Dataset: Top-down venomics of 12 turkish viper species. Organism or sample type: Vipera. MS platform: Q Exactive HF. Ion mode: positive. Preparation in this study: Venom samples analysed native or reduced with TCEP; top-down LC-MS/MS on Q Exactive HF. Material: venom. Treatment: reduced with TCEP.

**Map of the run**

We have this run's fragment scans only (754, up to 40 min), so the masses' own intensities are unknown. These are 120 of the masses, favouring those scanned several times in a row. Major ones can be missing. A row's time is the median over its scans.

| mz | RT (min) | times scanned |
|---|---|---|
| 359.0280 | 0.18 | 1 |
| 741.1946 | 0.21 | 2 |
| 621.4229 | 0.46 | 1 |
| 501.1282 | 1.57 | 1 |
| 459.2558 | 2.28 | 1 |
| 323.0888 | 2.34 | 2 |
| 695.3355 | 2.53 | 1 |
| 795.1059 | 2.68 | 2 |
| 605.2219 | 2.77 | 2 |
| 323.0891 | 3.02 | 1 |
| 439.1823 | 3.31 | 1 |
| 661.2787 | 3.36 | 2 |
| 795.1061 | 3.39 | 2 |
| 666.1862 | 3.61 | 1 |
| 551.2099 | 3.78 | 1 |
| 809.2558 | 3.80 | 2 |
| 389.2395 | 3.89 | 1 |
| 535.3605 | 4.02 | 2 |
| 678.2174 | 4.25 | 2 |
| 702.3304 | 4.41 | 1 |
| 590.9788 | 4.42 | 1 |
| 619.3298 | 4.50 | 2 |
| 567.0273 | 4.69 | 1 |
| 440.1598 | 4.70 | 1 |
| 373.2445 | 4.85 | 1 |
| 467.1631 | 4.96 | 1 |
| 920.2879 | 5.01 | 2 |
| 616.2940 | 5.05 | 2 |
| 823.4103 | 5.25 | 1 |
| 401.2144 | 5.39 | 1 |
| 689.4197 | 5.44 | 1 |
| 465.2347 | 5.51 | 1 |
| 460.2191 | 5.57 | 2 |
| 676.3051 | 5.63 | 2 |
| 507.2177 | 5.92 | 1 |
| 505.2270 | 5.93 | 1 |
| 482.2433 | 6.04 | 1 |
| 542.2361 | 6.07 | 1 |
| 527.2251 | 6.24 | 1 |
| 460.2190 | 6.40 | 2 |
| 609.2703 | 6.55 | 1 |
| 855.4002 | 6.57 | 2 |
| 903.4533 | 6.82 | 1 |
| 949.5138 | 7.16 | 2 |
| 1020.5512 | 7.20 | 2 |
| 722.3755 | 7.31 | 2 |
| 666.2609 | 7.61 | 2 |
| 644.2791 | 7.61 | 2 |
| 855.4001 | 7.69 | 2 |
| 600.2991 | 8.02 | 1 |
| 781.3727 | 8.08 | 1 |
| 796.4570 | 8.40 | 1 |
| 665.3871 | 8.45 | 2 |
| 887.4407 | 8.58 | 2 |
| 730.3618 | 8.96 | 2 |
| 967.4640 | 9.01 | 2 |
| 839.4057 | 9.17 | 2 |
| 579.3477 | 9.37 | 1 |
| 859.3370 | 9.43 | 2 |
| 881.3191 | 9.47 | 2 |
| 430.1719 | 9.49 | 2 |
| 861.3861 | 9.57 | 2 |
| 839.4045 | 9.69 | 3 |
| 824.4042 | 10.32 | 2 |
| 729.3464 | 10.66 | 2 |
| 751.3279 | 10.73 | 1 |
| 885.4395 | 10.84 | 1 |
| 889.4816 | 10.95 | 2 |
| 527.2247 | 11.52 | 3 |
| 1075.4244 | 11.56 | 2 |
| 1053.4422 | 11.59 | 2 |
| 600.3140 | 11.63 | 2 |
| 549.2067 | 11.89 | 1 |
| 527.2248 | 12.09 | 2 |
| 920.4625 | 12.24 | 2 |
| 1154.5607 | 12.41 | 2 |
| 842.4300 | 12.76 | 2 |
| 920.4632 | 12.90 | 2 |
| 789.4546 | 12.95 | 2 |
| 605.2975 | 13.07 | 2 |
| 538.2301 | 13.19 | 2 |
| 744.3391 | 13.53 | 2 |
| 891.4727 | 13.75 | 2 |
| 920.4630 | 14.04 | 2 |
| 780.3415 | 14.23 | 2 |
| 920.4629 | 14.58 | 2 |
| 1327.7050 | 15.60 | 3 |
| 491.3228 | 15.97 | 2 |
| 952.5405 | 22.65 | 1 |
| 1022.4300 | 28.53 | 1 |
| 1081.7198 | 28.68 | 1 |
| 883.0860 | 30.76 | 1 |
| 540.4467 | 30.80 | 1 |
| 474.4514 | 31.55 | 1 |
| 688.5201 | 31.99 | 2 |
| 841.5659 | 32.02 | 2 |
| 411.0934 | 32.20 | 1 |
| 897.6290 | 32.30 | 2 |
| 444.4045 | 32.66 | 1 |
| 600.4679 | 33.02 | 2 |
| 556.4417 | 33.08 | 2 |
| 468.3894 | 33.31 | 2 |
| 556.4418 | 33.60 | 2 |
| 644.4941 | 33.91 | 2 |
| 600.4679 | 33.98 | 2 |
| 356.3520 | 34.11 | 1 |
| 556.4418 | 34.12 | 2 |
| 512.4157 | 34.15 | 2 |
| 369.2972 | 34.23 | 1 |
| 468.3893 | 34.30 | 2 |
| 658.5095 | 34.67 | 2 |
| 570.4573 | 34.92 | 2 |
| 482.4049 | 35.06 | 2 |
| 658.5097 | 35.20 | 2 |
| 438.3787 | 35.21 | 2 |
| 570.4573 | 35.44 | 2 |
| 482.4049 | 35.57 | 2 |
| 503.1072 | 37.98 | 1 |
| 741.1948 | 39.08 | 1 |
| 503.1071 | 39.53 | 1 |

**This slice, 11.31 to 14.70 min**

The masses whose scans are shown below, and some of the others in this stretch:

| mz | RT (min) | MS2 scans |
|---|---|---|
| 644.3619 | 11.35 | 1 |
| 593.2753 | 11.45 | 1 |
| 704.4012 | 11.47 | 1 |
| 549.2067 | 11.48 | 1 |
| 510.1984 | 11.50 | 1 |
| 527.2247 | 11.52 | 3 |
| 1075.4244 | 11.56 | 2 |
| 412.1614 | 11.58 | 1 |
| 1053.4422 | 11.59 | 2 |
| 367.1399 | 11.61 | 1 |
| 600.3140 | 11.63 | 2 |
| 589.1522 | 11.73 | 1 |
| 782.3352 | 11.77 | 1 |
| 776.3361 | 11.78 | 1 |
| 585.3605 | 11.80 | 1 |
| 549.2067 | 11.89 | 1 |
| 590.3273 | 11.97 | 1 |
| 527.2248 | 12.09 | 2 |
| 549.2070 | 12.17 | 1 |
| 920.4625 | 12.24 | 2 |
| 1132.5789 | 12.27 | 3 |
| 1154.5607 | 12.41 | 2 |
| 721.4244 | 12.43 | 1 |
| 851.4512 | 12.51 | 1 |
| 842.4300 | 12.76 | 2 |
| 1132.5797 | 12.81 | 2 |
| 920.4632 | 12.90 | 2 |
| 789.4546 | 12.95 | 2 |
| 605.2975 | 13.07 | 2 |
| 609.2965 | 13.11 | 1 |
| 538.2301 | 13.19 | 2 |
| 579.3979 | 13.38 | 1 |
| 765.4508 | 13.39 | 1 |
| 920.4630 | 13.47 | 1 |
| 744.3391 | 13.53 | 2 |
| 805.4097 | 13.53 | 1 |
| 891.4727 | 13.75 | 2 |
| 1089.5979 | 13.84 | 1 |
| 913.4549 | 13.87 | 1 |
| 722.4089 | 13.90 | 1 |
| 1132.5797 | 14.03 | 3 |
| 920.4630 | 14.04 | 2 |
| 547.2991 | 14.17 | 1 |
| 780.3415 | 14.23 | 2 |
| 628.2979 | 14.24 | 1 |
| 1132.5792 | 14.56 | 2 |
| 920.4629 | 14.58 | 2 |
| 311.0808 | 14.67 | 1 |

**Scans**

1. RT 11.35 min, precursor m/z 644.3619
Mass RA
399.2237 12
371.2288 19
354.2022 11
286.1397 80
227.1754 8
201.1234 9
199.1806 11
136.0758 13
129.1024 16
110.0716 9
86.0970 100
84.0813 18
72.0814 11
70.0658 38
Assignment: Low-mass fragments fit 136.0758 C8H10NO+, 110.0716 C5H8N3+, 86.0970 C5H12N+. Possible markers: 86.0970 (leucine or isoleucine immonium).

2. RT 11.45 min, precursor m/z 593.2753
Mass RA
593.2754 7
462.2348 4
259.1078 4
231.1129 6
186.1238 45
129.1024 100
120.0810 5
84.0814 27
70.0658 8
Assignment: Candidate ion formulas, none certain: C35H37N4O5+, score 0.22.

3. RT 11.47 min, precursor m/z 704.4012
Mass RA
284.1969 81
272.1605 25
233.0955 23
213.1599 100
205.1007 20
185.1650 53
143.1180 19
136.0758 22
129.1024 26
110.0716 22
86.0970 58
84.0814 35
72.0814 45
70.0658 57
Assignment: Low-mass fragments fit 143.1180 C7H15N2O+, 136.0758 C8H10NO+, 110.0716 C5H8N3+. Possible markers: 136.0758 (tyrosine immonium), 110.0716 (histidine immonium).

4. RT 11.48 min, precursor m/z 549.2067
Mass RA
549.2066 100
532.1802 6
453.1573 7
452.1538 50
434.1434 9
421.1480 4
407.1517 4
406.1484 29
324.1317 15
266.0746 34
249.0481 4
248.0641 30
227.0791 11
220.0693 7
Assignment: C25H30N6NaO7+; most likely C25H30N6O7 as [M+Na]+. No structure assigned.
Ranked candidates for C25H30N6O7 [M+Na]+:
0.16 NC(=O)CC(NC(=O)C1CCC(=O)N1)C(=O)NC(Cc1c[nH]c2ccccc12)C(=O)N1CCCC1C(=O)O (in silico)
0.84 something else
Peaks:
220.0693: C8H11N3NaO3+
227.0791: C11H12N2NaO2+
248.0641: C9H11N3NaO4+
249.0481: C9H10N2NaO5+
266.0746: C9H13N3NaO5+
324.1317: C16H19N3NaO3+
406.1484: C19H21N5NaO4+
434.1434: C20H21N5NaO5+
452.1538: C20H23N5NaO6+
532.1802: C25H27N5NaO7+
549.2066: C25H30N6NaO7+ precursor

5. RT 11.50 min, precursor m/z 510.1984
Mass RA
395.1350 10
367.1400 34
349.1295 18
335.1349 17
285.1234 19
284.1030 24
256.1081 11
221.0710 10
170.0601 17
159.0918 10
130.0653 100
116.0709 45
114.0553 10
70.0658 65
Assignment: C25H28N5O7+; most likely C25H27N5O7 as [M+H]+. No structure assigned. Class: Carboxylic acids and derivatives.
Peaks:
70.0658: C4H8N+
114.0553: C5H8NO2+
116.0709: C5H10NO2+
130.0653: C9H8N+
159.0918: C10H11N2+
170.0601: C11H8NO+
221.0710: C14H9N2O+
256.1081: C14H14N3O2+
284.1030: C15H14N3O3+
285.1234: C16H17N2O3+
335.1349: C15H19N4O5+
367.1400: C19H19N4O4+
395.1350: C20H19N4O5+

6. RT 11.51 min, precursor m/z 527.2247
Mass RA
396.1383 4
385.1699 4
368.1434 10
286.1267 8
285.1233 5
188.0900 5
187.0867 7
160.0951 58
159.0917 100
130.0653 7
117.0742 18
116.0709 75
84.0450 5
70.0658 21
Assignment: Appears at about the same time as scan 4, and together they fit one molecule, C25H30N6O7, as [M+Na]+ there and [M+H]+ here. The ion is then C25H31N6O7+.
Ranked candidates for C25H30N6O7 [M+H]+:
0.21 NC(=O)CC(NC(=O)C1CCC(=O)N1)C(=O)NC(Cc1c[nH]c2ccccc12)C(=O)N1CCCC1C(=O)O (in silico)
0.79 something else
Peaks:
70.0658: C4H8N+
84.0450: C4H6NO+
116.0709: C5H10NO2+
130.0653: C9H8N+
159.0917: C10H11N2+
187.0867: C11H11N2O+
285.1233: C16H17N2O3+
368.1434: C14H20N6O6+•

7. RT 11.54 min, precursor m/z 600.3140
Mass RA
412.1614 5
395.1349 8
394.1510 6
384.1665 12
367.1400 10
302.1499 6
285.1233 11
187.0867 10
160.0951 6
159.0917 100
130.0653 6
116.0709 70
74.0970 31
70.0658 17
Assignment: C29H42N7O7+; most likely C29H38N6O7 as [M+NH4]+. No structure assigned.
Peaks:
70.0658: C4H8N+
74.0970: C4H12N+
116.0709: C5H10NO2+
130.0653: C9H8N+
159.0917: C10H11N2+
187.0867: C11H11N2O+
285.1233: C16H17N2O3+
302.1499: C16H20N3O3+
367.1400: C19H19N4O4+
384.1665: C19H22N5O4+
394.1510: C20H20N5O4+
395.1349: C20H19N4O5+
412.1614: C20H22N5O5+

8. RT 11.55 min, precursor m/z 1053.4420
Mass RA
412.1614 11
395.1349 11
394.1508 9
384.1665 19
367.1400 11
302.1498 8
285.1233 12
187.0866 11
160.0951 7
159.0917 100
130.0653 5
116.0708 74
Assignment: C50H61N12O14+; most likely C25H30N6O7 as [2M+H]+. No structure assigned. Another ion of the same compound would help confirm this.
Peaks:
116.0708: C5H10NO2+
130.0653: C9H8N+
159.0917: C10H11N2+
187.0866: C11H11N2O+
285.1233: C16H17N2O3+
302.1498: C16H20N3O3+

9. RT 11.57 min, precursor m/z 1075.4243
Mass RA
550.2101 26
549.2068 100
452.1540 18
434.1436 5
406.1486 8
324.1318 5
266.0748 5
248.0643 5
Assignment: Elutes with scan 4, and together they fit one molecule, C25H30N6O7, as [M+Na]+ there and [2M+Na]+ here. The ion is then C50H60N12NaO14+.

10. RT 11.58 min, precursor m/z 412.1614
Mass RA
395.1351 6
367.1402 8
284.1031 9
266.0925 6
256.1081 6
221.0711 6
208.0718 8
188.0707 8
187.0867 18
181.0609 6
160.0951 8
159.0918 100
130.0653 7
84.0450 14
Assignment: [M+H-H2O]+ of C20H23N5O6; a weak lead is NC(=O)CC(NC(=O)C1CCC(=O)N1)C(=O)NC(Cc1c[nH]c2ccccc12)C(=O)O or something close to it. Class: Carboxylic acids and derivatives.
Ranked candidates:
0.09 NC(=O)CC(NC(=O)C1CCC(=O)N1)C(=O)NC(Cc1c[nH]c2ccccc12)C(=O)O as [M+H-H2O]+
0.04 NC(=O)CC(NC(=O)C(N)CCC(=O)O)C(=O)NC(Cc1c[nH]c2ccccc12)C(=O)O as [M+H-2H2O]+
0.87 something else
Peaks:
84.0450: C4H6NO+
130.0653: C9H8N+
159.0918: C10H11N2+
181.0609: C8H9N2O3+
187.0867: C11H11N2O+
188.0707: C11H10NO2+
208.0718: C9H10N3O3+
221.0711: C14H9N2O+
256.1081: C14H14N3O2+
266.0925: C15H12N3O2+
284.1031: C15H14N3O3+
367.1402: C19H19N4O4+
395.1351: C20H19N4O5+

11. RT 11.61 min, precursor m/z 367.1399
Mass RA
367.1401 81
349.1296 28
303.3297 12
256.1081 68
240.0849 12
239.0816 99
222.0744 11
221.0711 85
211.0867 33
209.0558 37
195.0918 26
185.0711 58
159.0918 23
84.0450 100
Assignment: The ion is C19H19N4O4+.
Peaks:
84.0450: C4H6NO+
159.0918: C10H11N2+
185.0711: C11H9N2O+
195.0918: C13H11N2+
209.0558: C9H9N2O4+
211.0867: C13H11N2O+
221.0711: C14H9N2O+
239.0816: C14H11N2O2+
256.1081: C14H14N3O2+
349.1296: C19H17N4O3+
367.1401: C19H19N4O4+ precursor

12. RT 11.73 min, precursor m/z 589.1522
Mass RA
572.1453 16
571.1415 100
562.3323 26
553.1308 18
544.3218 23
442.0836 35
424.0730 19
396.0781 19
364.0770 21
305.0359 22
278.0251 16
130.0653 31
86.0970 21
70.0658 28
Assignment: Losses from the precursor: H2O to 571.1415, 2 H2O to 553.1308. Low-mass fragments fit 130.0653 C9H8N+, 86.0970 C5H12N+. Possible markers: 130.0653 (indole methylene), 86.0970 (leucine or isoleucine immonium). Candidate ion formulas, none certain: C35H26ClN2O5+, score 0.34.

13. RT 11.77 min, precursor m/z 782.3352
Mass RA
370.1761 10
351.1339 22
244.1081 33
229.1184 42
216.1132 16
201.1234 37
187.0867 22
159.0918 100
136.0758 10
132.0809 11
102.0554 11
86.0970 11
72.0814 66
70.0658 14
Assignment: C37H48N7O12+; most likely C37H47N7O12 as [M+H]+. No structure assigned. Class: Polypeptides.
Peaks:
70.0658: C4H8N+
72.0814: C4H10N+
86.0970: C5H12N+
102.0554: C4H8NO2+
132.0809: C9H10N+
136.0758: C8H10NO+
159.0918: C10H11N2+
187.0867: C11H11N2O+
201.1234: C9H17N2O3+
216.1132: C12H14N3O+
229.1184: C10H17N2O4+
244.1081: C13H14N3O2+
351.1339: C20H19N2O4+
370.1761: C20H24N3O4+

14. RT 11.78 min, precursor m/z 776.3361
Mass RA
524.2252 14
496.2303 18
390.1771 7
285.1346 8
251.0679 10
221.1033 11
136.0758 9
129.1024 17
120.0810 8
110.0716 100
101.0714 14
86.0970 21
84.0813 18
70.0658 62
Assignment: Best ion formula, uncertain: C37H46N9O10+. Class: Polypeptides.
Peaks:
70.0658: C4H8N+
84.0813: C5H10N+
86.0970: C5H12N+
101.0714: C4H9N2O+
110.0716: C5H8N3+
120.0810: C8H10N+
136.0758: C8H10NO+
221.1033: C10H13N4O2+
251.0679: C12H7N6O+
285.1346: C15H17N4O2+

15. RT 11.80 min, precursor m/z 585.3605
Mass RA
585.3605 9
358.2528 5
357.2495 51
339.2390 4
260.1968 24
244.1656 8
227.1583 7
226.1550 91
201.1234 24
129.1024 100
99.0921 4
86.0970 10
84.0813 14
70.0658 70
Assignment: C27H49N6O8+; most likely C27H48N6O8 as [M+H]+. No structure assigned.
Peaks:
70.0658: C4H8N+
84.0813: C5H10N+
86.0970: C5H12N+
99.0921: C5H11N2+
201.1234: C9H17N2O3+
226.1550: C11H20N3O2+
244.1656: C11H22N3O3+
260.1968: C12H26N3O3+
357.2495: C17H33N4O4+
585.3605: C27H49N6O8+ precursor

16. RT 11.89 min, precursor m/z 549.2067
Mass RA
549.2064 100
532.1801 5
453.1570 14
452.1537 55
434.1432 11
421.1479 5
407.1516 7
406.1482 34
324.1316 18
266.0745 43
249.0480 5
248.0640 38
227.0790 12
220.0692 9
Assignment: C25H30N6NaO7+; most likely C25H30N6O7 as [M+Na]+. No structure assigned.
Ranked candidates for C25H30N6O7 [M+Na]+:
0.16 NC(=O)CC(NC(=O)C1CCC(=O)N1)C(=O)NC(Cc1c[nH]c2ccccc12)C(=O)N1CCCC1C(=O)O (in silico)
0.84 something else
Peaks:
220.0692: C8H11N3NaO3+
227.0790: C11H12N2NaO2+
248.0640: C9H11N3NaO4+
249.0480: C9H10N2NaO5+
266.0745: C9H13N3NaO5+
324.1316: C16H19N3NaO3+
406.1482: C19H21N5NaO4+
434.1432: C20H21N5NaO5+
452.1537: C20H23N5NaO6+
532.1801: C25H27N5NaO7+
549.2064: C25H30N6NaO7+ precursor

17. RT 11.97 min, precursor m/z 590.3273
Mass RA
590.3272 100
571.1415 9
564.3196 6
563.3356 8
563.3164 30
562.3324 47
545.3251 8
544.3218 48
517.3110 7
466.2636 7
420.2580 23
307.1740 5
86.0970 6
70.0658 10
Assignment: Losses from the precursor: HCN to 563.3164, CO to 562.3324, CH2O2 to 544.3218. Low-mass fragments fit 86.0970 C5H12N+.

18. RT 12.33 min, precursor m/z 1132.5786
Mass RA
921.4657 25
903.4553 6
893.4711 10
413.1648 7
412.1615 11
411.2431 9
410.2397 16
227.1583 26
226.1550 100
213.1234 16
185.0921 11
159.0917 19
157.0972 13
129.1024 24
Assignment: Low-mass fragments fit 159.0917 C10H11N2+, 157.0972 C7H13N2O2+. Possible markers: 159.0917 (tryptophan immonium).

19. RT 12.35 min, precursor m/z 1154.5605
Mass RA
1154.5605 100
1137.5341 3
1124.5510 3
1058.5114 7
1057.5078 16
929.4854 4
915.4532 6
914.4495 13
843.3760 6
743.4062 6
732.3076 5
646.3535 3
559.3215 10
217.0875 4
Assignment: Losses from the precursor: NH3 to 1137.5341, CH2O to 1124.5510.

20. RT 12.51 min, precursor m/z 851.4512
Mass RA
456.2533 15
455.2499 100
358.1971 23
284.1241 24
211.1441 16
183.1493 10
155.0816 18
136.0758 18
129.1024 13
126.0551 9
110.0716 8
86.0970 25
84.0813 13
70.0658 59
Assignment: Low-mass fragments fit 155.0816 C7H11N2O2+, 136.0758 C8H10NO+, 126.0551 C6H8NO2+, 110.0716 C5H8N3+. Possible markers: 136.0758 (tyrosine immonium).

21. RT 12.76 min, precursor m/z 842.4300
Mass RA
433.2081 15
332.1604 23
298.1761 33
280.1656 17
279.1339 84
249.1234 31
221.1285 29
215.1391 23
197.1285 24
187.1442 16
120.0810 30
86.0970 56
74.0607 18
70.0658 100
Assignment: Low-mass fragments fit 120.0810 C8H10N+, 86.0970 C5H12N+. Possible markers: 120.0810 (phenylalanine immonium), 86.0970 (leucine or isoleucine immonium).

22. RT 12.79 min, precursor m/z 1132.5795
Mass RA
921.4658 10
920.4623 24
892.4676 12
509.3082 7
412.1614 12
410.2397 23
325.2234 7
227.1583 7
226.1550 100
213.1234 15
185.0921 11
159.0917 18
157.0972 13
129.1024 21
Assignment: Low-mass fragments fit 159.0917 C10H11N2+, 157.0972 C7H13N2O2+. Possible markers: 159.0917 (tryptophan immonium).

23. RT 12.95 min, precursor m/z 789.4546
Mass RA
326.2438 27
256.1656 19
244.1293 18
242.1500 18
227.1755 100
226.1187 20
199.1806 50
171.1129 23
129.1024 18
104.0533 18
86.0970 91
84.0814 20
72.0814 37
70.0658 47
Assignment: Low-mass fragments fit 171.1129 C8H15N2O2+.

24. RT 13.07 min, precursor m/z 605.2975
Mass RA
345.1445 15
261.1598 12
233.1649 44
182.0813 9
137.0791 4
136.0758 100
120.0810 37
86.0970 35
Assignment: Low-mass fragments fit 136.0758 C8H10NO+, 120.0810 C8H10N+, 86.0970 C5H12N+. Possible markers: 136.0758 (tyrosine immonium), 120.0810 (phenylalanine immonium), 86.0970 (leucine or isoleucine immonium).

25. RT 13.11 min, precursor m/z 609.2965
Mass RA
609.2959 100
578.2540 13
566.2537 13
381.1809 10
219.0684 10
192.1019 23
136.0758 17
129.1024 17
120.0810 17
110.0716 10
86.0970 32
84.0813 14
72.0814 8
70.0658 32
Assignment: Losses from the precursor: CH5N to 578.2540. Low-mass fragments fit 136.0758 C8H10NO+, 120.0810 C8H10N+, 110.0716 C5H8N3+. Possible markers: 136.0758 (tyrosine immonium), 120.0810 (phenylalanine immonium), 110.0716 (histidine immonium).

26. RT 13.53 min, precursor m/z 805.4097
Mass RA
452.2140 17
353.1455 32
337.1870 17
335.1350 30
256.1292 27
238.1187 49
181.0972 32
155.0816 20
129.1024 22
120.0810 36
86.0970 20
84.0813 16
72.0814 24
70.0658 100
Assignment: Low-mass fragments fit 155.0816 C7H11N2O2+, 120.0810 C8H10N+. Possible markers: 120.0810 (phenylalanine immonium).

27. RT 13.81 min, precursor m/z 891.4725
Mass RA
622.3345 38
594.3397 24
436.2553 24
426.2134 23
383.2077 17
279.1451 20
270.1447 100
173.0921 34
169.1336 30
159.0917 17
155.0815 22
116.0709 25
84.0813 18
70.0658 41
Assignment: Low-mass fragments fit 173.0921 C7H13N2O3+, 169.1336 C9H17N2O+, 159.0917 C10H11N2+, 155.0815 C7H11N2O2+, 116.0709 C5H10NO2+, 84.0813 C5H10N+. Possible markers: 159.0917 (tryptophan immonium), 84.0813 (lysine or pipecolate immonium).

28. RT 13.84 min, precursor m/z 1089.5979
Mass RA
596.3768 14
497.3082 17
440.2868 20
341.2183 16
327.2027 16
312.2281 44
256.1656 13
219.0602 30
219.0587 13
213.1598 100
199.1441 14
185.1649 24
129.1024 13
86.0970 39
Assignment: Low-mass fragments fit 86.0970 C5H12N+. Possible markers: 86.0970 (leucine or isoleucine immonium).

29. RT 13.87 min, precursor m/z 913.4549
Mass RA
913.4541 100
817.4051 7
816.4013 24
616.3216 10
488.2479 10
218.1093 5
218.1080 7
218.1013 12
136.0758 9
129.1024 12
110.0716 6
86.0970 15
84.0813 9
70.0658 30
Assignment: Low-mass fragments fit 136.0758 C8H10NO+, 110.0716 C5H8N3+, 86.0970 C5H12N+, 84.0813 C5H10N+. Possible markers: 136.0758 (tyrosine immonium), 110.0716 (histidine immonium), 86.0970 (leucine or isoleucine immonium).

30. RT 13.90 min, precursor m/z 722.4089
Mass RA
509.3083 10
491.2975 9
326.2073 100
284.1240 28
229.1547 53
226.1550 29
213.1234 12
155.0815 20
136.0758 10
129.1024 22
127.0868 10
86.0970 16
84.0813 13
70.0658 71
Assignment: Low-mass fragments fit 155.0815 C7H11N2O2+, 136.0758 C8H10NO+, 127.0868 C6H11N2O+.

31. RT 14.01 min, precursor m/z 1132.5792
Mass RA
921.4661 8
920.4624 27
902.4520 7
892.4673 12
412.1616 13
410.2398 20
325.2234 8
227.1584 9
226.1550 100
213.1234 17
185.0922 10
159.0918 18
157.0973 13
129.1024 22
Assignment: Low-mass fragments fit 159.0918 C10H11N2+, 157.0973 C7H13N2O2+. Possible markers: 159.0918 (tryptophan immonium).

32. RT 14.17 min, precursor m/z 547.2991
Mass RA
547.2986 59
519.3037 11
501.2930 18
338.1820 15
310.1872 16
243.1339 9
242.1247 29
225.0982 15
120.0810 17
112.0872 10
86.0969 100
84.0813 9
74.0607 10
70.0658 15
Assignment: Losses from the precursor: CO to 519.3037. Low-mass fragments fit 120.0810 C8H10N+, 112.0872 C5H10N3+, 86.0969 C5H12N+, 84.0813 C5H10N+. Possible markers: 120.0810 (phenylalanine immonium), 86.0969 (leucine or isoleucine immonium).

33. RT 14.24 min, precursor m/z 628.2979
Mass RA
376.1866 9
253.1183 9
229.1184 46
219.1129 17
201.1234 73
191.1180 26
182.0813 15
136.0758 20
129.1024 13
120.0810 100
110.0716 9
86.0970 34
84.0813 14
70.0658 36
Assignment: Best ion formula, uncertain: C31H42N5O9+.
Peaks:
70.0658: C4H8N+
84.0813: C5H10N+
86.0970: C5H12N+
110.0716: C5H8N3+
120.0810: C8H10N+
136.0758: C8H10NO+
182.0813: C9H12NO3+
191.1180: C11H15N2O+
201.1234: C9H17N2O3+
219.1129: C12H15N2O2+
229.1184: C10H17N2O4+
253.1183: C12H17N2O4+
376.1866: C19H26N3O5+

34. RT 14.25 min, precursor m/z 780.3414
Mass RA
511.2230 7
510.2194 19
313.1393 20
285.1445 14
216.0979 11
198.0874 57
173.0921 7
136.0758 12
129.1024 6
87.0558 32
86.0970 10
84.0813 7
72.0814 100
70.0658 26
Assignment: Low-mass fragments fit 173.0921 C7H13N2O3+, 136.0758 C8H10NO+, 87.0558 C3H7N2O+, 86.0970 C5H12N+.

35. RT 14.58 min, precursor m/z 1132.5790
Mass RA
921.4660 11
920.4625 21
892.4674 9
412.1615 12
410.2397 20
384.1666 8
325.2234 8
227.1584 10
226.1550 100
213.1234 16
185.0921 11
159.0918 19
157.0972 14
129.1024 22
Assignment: Low-mass fragments fit 159.0918 C10H11N2+, 157.0972 C7H13N2O2+. Possible markers: 159.0918 (tryptophan immonium).

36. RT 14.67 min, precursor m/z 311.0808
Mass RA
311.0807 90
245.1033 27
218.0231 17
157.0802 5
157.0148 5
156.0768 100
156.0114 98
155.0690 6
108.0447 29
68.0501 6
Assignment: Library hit: Sulfadimethoxine; C12H14N4O4S; [M+H]+; COc1cc(NS(=O)(=O)c2ccc(N)cc2)nc(OC)n1. The spectrum does not separate it from Sulfadoxine (COc1ncnc(NS(=O)(=O)c2ccc(N)cc2)c1OC). Class: Benzenoids > Benzene and substituted derivatives.
Peaks:
108.0447: C6H6NO+
156.0114: C6H6NO2S+
156.0768: C6H10N3O2+
218.0231: C6H8N3O4S+
245.1033: C12H13N4O2+
311.0807: C12H15N4O4S+ precursor

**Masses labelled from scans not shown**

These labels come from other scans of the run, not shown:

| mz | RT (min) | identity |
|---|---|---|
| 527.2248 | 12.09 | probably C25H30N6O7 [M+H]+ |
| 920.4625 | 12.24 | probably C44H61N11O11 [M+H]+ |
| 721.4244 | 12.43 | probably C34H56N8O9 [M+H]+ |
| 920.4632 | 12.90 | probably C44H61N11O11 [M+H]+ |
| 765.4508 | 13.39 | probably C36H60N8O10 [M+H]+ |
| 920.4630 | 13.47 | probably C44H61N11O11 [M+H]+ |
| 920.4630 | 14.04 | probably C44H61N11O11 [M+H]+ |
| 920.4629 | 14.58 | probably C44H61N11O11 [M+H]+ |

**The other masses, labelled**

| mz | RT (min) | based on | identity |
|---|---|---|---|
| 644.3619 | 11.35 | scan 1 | unlabelled |
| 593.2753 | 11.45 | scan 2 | unlabelled |
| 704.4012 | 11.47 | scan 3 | unlabelled |
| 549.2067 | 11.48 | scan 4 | probably C25H30N6O7 [M+Na]+ |
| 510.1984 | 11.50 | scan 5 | probably C25H27N5O7 [M+H]+ |
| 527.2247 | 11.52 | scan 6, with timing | probably [M+NH4]+ of the molecule that gives 510.1984 (C25H27N5O7) |
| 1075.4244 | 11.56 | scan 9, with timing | probably [2M+Na]+ of the molecule that gives 549.2067 (C25H30N6O7) |
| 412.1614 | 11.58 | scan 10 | tentatively NC(=O)CC(NC(=O)C1CCC(=O)N1)C(=O)NC(Cc1c[nH]c2ccccc12)C(=O)O or an isomer, C20H23N5O6 [M+H-H2O]+ |
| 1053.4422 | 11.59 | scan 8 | probably C25H30N6O7 [2M+H]+ |
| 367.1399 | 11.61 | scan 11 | C19H19N4O4+ |
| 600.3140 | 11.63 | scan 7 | probably C29H38N6O7 [M+NH4]+ |
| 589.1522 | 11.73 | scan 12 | unlabelled |
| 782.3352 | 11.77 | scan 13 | probably C37H47N7O12 [M+H]+ |
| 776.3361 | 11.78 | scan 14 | tentatively C37H46N9O10+ |
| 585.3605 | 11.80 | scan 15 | probably C27H48N6O8 [M+H]+ |
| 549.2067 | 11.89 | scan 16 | probably C25H30N6O7 [M+Na]+ |
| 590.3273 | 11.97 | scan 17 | unlabelled |
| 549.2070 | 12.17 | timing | probably [M+Na]+ of the molecule that gives 527.2248 (C25H30N6O7) |
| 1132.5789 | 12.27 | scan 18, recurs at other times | unlabelled (perhaps background, or a peak's tail) |
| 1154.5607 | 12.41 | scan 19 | unlabelled |
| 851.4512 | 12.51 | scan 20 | unlabelled |
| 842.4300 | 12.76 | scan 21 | unlabelled |
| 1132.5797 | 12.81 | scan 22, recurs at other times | unlabelled (perhaps background, or a peak's tail) |
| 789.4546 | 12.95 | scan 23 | unlabelled |
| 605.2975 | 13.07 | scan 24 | unlabelled |
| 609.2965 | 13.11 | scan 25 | unlabelled |
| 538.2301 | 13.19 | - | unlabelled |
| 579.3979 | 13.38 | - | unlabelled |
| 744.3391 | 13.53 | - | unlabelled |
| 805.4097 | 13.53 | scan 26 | unlabelled |
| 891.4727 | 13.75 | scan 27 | unlabelled |
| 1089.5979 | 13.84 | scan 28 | unlabelled |
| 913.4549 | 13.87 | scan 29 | unlabelled |
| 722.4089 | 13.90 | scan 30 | unlabelled |
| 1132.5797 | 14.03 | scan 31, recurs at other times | unlabelled (perhaps background, or a peak's tail) |
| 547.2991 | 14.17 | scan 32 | unlabelled |
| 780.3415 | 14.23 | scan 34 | unlabelled |
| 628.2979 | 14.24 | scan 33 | tentatively C31H42N5O9+ |
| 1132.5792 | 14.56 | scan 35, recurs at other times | unlabelled (perhaps background, or a peak's tail) |
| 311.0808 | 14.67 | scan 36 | putatively Sulfadimethoxine or an isomer, C12H14N4O4S [M+H]+, often an added standard |

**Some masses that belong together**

- At 11.48 min, 2 masses probably come from one molecule, C25H30N6O7: 549.2067 [M+Na]+ and 1075.4244 [2M+Na]+.
- At 11.50 min, 2 masses probably come from one molecule, C25H27N5O7: 510.1984 [M+H]+ and 527.2247 [M+NH4]+.
- At 12.09 min, 2 masses probably come from one molecule, C25H30N6O7: 527.2248 [M+H]+ and 549.2070 [M+Na]+.